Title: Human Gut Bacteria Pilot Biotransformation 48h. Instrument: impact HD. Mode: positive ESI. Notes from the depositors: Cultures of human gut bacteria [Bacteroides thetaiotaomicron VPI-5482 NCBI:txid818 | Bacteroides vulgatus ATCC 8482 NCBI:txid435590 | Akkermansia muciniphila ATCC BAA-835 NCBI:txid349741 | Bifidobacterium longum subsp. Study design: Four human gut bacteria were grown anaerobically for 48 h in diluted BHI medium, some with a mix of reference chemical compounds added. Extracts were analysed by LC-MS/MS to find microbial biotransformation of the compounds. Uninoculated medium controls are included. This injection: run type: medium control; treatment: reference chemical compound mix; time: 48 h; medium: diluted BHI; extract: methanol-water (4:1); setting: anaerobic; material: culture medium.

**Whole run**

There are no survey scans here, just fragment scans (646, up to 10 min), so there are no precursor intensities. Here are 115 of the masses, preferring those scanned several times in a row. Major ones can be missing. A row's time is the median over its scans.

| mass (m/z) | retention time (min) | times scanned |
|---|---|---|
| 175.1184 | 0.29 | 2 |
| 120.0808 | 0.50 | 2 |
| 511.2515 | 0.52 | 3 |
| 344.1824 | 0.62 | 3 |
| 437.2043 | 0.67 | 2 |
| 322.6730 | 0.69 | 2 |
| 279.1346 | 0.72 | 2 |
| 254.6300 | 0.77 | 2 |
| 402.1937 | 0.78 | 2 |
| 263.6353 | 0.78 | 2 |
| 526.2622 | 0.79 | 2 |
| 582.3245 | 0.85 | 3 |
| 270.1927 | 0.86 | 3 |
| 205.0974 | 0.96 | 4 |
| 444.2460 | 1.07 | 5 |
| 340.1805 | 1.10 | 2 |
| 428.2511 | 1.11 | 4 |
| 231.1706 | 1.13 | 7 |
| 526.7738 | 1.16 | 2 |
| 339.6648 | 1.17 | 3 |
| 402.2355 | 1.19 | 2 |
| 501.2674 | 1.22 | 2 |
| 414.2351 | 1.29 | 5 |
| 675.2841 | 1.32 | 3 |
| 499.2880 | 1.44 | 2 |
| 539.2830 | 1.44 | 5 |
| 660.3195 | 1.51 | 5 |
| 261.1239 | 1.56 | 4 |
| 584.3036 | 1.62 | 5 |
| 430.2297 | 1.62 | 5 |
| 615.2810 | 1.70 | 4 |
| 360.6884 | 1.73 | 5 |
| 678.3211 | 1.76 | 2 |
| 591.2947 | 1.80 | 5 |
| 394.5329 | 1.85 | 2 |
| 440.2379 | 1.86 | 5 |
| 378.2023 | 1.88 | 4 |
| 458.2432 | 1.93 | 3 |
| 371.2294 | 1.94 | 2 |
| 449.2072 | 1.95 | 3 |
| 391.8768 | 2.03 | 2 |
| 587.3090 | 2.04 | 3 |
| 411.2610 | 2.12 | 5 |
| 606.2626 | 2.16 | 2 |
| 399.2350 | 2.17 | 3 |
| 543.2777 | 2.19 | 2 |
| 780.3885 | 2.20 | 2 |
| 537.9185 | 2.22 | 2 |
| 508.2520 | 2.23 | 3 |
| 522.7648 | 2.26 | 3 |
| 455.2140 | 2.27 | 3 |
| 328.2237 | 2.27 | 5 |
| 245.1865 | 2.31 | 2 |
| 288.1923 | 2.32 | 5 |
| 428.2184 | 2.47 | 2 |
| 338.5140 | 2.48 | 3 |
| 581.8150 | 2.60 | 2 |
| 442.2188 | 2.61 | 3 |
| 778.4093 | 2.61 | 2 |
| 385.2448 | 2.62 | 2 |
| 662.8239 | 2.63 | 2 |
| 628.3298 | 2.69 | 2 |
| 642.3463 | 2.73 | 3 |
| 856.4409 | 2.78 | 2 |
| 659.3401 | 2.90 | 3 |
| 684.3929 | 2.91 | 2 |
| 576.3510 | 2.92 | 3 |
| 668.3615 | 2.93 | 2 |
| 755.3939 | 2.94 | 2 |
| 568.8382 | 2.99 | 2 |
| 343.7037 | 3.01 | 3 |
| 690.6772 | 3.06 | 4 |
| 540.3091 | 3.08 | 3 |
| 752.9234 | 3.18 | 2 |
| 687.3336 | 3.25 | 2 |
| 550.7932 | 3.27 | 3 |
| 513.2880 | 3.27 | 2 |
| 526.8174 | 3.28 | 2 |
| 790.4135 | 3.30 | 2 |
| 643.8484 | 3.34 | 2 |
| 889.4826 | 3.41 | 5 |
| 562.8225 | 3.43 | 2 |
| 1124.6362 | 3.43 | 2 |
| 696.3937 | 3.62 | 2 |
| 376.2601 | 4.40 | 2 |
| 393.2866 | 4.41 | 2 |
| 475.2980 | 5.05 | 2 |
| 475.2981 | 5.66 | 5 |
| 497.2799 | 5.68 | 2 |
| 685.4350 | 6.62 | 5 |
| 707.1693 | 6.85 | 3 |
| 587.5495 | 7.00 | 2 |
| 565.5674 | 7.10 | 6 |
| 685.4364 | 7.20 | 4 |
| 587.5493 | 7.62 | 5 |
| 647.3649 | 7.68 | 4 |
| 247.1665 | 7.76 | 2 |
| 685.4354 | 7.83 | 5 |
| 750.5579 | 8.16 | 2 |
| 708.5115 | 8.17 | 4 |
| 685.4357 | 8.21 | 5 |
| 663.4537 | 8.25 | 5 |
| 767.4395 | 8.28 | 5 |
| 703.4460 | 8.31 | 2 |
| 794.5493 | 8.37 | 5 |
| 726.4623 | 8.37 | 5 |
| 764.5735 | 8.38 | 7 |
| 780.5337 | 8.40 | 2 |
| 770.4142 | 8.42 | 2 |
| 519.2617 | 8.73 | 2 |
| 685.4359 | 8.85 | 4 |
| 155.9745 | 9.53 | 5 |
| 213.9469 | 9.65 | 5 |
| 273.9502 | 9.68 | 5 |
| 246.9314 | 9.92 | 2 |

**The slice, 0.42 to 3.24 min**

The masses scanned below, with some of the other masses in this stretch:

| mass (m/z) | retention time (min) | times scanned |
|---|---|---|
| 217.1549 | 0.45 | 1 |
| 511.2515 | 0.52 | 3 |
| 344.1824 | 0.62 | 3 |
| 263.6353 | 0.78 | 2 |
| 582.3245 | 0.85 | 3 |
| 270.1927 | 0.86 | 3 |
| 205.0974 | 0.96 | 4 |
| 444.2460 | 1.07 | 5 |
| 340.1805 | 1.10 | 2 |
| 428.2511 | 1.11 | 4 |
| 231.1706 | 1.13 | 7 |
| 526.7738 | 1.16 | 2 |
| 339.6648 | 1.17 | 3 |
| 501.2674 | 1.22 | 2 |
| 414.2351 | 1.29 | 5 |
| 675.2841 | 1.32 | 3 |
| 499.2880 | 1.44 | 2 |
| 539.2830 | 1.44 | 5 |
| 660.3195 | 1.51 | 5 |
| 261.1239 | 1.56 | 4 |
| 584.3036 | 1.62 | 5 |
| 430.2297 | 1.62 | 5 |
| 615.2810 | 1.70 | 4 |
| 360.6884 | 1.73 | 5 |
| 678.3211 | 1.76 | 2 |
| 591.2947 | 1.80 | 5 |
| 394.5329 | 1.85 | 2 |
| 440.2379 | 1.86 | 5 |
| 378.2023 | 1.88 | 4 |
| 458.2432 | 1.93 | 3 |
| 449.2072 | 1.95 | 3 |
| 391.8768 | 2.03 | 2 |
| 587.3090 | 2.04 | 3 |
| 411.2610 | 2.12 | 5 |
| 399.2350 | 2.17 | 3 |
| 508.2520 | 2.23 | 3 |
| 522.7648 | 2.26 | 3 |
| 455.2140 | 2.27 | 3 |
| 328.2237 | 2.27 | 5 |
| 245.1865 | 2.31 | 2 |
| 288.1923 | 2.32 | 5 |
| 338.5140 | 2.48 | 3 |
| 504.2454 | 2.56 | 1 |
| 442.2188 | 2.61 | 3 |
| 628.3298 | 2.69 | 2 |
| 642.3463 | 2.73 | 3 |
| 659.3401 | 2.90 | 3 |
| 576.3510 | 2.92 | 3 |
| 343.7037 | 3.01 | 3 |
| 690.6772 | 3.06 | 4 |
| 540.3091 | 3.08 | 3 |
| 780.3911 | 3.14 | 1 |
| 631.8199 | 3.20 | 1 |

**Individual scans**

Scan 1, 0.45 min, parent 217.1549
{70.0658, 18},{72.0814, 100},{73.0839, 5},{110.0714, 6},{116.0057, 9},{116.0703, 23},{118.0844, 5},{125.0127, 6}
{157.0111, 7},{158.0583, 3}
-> Likely formula C10H20N2O3 ([M+H]+, ion C10H21N2O3+). This scan alone may not settle the call.
Peak formulas, by exact mass: 116.0703 C5H10NO2+ loss of C5H11NO; 72.0814 C4H10N+ loss of C6H11NO3; 70.0658 C4H8N+ loss of C6H13NO3

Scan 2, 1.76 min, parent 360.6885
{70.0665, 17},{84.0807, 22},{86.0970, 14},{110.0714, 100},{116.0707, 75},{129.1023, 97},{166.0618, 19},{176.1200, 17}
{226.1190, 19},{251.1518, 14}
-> Small ions: 116.0707 C5H10NO2+, 86.0970 C5H12N+, 84.0807 C5H10N+. Commonly read as 84.0807 (lysine or pipecolate immonium), though other structures fit. No formula scored well. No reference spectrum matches.

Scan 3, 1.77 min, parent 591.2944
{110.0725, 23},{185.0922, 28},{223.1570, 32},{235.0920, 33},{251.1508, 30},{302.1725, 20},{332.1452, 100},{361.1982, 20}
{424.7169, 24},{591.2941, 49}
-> No formula scored well. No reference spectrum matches.

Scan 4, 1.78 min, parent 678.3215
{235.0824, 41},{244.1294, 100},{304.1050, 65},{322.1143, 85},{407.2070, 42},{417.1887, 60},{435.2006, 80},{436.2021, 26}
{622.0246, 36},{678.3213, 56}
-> Ion formula probably C29H44N9O10+.

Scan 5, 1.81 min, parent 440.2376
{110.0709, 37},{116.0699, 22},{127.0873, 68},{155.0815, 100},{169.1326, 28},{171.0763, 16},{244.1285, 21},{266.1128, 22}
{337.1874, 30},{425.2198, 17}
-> Small ions: 127.0873 C6H11N2O+, 116.0699 C5H10NO2+. Ranked ion formulas (unconfirmed): C25H34N3O2S+, score 0.33. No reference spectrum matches.

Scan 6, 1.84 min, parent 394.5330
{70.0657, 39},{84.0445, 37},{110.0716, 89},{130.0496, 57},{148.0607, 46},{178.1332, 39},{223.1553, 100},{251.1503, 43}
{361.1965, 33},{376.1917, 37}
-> Small ions: 130.0496 C5H8NO3+, 84.0445 C4H6NO+, 70.0657 C4H8N+. Commonly read as 84.0445 (glutamate or glutamine fragment), 70.0657 (proline immonium), though other structures fit. No formula scored well. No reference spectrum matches.

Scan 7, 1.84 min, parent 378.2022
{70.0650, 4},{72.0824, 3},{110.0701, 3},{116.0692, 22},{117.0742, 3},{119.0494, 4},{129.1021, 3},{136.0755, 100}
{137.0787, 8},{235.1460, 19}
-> [M+H]+ of C19H27N3O5; probably Tyr-Val-Pro, CC(C)C(NC(=O)C(N)Cc1ccc(O)cc1)C(=O)N1CCCC1C(=O)O or a near isomer. Likely class: Carboxylic acids and derivatives.
Peak formulas, by exact mass: 235.1460 C13H19N2O2+ loss of C6H9NO3; 136.0755 C8H10NO+; 70.0650 C4H8N+

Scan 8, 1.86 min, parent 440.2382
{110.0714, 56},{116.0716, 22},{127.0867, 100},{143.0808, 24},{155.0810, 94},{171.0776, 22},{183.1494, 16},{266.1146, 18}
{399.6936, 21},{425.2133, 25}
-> Small ions: 116.0716 C5H10NO2+. No formula scored well. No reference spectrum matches.

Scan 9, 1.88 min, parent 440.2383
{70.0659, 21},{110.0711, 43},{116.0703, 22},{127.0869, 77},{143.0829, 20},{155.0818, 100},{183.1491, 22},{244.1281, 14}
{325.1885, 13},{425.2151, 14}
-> Small ions: 116.0703 C5H10NO2+, 70.0659 C4H8N+. Commonly read as 70.0659 (proline immonium), though other structures fit. No formula scored well. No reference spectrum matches.

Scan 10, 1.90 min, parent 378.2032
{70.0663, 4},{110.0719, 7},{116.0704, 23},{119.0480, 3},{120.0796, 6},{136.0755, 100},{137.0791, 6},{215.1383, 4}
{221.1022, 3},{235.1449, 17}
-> [M+H]+ of C19H27N3O5; probably Tyr-Val-Pro, CC(C)C(NC(=O)C(N)Cc1ccc(O)cc1)C(=O)N1CCCC1C(=O)O or a near isomer. Likely class: Carboxylic acids and derivatives.
Peak formulas, by exact mass: 235.1449 C13H19N2O2+ loss of C6H9NO3; 136.0755 C8H10NO+; 120.0796 C8H10N+; 116.0704 C5H10NO2+; 110.0719 C5H8N3+

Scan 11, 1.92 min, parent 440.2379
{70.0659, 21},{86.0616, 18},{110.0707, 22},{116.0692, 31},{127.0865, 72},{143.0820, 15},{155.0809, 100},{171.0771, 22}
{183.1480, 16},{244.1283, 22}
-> Small ions: 70.0659 C4H8N+. Commonly read as 70.0659 (proline immonium), though other structures fit. No formula scored well. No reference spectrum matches.

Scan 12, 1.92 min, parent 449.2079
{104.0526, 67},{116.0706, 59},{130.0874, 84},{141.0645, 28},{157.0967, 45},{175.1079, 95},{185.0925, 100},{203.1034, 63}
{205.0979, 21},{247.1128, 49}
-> Tentatively CSCCC(NC(=O)C(NC(=O)C(N)C(C)O)C(C)O)C(=O)N1CCCC1C(=O)O or a related isomer (C18H32N4O7S, [M+H]+).
Peak formulas, by exact mass: 247.1128 C10H19N2O3S+; 205.0979 C11H13N2O2+; 203.1034 C8H15N2O4+; 185.0925 C8H13N2O3+; 175.1079 C7H15N2O3+; 157.0967 C7H13N2O2+; 130.0874 C6H12NO2+; 116.0706 C5H10NO2+; 104.0526 C4H10NS+

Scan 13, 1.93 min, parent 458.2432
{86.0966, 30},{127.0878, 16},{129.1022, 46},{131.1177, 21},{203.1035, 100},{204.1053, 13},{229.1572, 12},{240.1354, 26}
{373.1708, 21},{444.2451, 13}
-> Small ions: 127.0878 C6H11N2O+, 86.0966 C5H12N+. Commonly read as 86.0966 (leucine or isoleucine immonium), though other structures fit. No formula scored well. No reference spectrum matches.

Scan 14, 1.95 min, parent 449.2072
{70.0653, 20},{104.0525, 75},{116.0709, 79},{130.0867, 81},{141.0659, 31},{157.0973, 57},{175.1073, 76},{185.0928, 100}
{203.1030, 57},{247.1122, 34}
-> Tentatively CSCCC(NC(=O)C(NC(=O)C(N)C(C)O)C(C)O)C(=O)N1CCCC1C(=O)O or a related isomer (C18H32N4O7S, [M+H]+).
Peak formulas, by exact mass: 247.1122 C10H19N2O3S+; 203.1030 C8H15N2O4+; 185.0928 C8H13N2O3+; 175.1073 C7H15N2O3+; 157.0973 C7H13N2O2+; 141.0659 C6H9N2O2+; 130.0867 C6H12NO2+; 116.0709 C5H10NO2+; 104.0525 C4H10NS+; 70.0653 C4H8N+

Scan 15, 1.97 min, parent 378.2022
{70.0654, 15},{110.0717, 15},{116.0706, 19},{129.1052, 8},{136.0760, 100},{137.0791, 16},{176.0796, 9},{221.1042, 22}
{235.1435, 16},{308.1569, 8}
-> [M+H]+ of C19H27N3O5; probably Tyr-Val-Pro, CC(C)C(NC(=O)C(N)Cc1ccc(O)cc1)C(=O)N1CCCC1C(=O)O or a near isomer.
Peak formulas, by exact mass: 235.1435 C13H19N2O2+ loss of C6H9NO3; 221.1042 C12H15NO3+•; 136.0760 C8H10NO+; 116.0706 C5H10NO2+; 110.0717 C5H8N3+; 70.0654 C4H8N+

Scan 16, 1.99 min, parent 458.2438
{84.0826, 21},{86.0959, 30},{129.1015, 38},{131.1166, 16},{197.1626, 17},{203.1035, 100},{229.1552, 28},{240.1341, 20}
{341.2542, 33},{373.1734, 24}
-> Small ions: 86.0959 C5H12N+. Commonly read as 86.0959 (leucine or isoleucine immonium), though other structures fit. No formula scored well. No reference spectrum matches.

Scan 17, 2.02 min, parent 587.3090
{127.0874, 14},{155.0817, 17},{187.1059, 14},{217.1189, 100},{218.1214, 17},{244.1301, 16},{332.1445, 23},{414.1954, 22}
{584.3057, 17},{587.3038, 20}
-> Small ions: 127.0874 C6H11N2O+. No formula scored well. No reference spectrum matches.

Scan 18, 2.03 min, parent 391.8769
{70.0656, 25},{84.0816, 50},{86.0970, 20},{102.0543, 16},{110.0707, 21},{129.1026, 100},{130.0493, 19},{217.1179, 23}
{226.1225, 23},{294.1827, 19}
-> Small ions: 102.0543 C4H8NO2+, 86.0970 C5H12N+, 84.0816 C5H10N+, 70.0656 C4H8N+. Commonly read as 86.0970 (leucine or isoleucine immonium), 84.0816 (lysine or pipecolate immonium), 70.0656 (proline immonium), though other structures fit. No formula scored well. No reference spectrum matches.

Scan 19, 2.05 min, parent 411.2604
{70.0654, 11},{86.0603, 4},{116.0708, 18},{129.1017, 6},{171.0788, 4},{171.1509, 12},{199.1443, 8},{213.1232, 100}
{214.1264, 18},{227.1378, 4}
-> [M+H]+ of C20H34N4O5; probably CC(C)C(N)C(=O)NC(C(=O)N1CCCC1C(=O)N1CCCC1C(=O)O)C(C)C or a near isomer. Likely class: Polypeptides.
Peak formulas, by exact mass: 213.1232 C10H17N2O3+ loss of C10H18N2O2; 199.1443 C10H19N2O2+; 116.0708 C5H10NO2+; 86.0603 C4H8NO+; 70.0654 C4H8N+

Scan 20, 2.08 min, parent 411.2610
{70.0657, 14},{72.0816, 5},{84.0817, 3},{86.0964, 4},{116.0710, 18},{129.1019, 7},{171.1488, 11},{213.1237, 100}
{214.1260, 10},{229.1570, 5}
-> [M+H]+ of C20H34N4O5; probably CC(C)C(N)C(=O)NC(C(=O)N1CCCC1C(=O)N1CCCC1C(=O)O)C(C)C or a near isomer.
Peak formulas, by exact mass: 213.1237 C10H17N2O3+ loss of C10H18N2O2; 171.1488 C9H19N2O+; 116.0710 C5H10NO2+; 72.0816 C4H10N+; 70.0657 C4H8N+

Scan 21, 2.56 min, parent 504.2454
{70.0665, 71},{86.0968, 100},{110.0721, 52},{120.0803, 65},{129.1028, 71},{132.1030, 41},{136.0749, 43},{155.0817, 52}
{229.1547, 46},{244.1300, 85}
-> Small ions: 132.1030 C6H14NO2+, 86.0968 C5H12N+. Commonly read as 86.0968 (leucine or isoleucine immonium), though other structures fit. No formula scored well. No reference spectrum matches.

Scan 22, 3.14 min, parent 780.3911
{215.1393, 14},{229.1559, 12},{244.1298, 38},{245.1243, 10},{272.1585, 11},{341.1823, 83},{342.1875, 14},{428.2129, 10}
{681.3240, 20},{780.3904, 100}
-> Likely formula C37H55N7O10 ([M+Na]+, ion C37H55N7NaO10+). Another ion of the same compound would help confirm this.

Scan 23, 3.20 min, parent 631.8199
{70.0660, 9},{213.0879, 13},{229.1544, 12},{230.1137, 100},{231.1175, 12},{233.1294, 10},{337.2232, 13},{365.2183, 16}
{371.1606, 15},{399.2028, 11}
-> Small ions: 70.0660 C4H8N+. No formula scored well. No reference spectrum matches.

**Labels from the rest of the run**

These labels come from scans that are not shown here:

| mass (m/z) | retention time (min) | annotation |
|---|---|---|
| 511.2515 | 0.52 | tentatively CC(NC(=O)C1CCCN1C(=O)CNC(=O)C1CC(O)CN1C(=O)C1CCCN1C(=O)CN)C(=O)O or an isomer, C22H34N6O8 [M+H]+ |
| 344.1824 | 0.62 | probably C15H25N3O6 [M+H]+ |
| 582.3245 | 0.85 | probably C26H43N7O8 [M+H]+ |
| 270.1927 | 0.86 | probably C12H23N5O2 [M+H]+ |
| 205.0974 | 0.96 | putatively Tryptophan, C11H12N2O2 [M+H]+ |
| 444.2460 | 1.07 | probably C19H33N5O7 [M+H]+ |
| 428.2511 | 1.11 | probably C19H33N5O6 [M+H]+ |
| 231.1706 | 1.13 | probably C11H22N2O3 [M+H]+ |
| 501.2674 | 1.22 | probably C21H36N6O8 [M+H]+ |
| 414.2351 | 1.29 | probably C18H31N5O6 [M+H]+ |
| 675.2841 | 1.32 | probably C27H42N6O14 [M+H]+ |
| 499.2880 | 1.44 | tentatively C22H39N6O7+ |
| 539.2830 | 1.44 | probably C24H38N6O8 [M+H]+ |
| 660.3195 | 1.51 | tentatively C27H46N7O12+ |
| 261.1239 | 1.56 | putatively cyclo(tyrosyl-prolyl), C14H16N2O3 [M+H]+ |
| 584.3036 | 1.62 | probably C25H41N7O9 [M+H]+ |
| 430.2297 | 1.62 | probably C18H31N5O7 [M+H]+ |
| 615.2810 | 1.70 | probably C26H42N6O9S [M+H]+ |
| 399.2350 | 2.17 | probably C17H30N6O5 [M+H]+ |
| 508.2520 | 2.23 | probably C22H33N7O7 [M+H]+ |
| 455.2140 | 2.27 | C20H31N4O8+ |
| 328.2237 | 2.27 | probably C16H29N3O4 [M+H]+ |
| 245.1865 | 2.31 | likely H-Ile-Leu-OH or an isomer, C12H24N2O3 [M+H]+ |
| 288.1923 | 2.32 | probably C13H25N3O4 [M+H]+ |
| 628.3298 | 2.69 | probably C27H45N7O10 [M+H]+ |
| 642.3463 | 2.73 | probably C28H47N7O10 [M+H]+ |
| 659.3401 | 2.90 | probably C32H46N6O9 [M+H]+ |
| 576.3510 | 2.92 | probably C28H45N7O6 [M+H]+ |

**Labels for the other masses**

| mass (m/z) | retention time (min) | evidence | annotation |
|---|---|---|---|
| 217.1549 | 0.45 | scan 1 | probably C10H20N2O3 [M+H]+ |
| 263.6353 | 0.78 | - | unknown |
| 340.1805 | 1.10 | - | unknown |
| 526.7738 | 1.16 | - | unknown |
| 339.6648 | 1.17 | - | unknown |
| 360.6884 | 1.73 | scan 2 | unknown |
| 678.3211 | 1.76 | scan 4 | tentatively C29H44N9O10+ |
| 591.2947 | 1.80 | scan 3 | unknown |
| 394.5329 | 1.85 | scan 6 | unknown |
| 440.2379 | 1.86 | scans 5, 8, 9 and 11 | unknown |
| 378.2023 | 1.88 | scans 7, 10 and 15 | likely Tyr-Val-Pro or an isomer, C19H27N3O5 [M+H]+ |
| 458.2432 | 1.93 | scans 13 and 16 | unknown |
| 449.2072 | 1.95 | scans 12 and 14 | tentatively CSCCC(NC(=O)C(NC(=O)C(N)C(C)O)C(C)O)C(=O)N1CCCC1C(=O)O or an isomer, C18H32N4O7S [M+H]+ |
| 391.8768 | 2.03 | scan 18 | unknown |
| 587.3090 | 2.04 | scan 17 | unknown |
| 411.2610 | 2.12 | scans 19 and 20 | likely CC(C)C(N)C(=O)NC(C(=O)N1CCCC1C(=O)N1CCCC1C(=O)O)C(C)C or an isomer, C20H34N4O5 [M+H]+ |
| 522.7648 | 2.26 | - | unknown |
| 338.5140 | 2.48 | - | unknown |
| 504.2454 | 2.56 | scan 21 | unknown |
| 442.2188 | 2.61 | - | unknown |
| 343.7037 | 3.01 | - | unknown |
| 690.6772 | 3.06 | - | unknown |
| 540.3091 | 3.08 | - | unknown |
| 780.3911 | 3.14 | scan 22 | probably C37H55N7O10 [M+Na]+ |
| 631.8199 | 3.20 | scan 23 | unknown |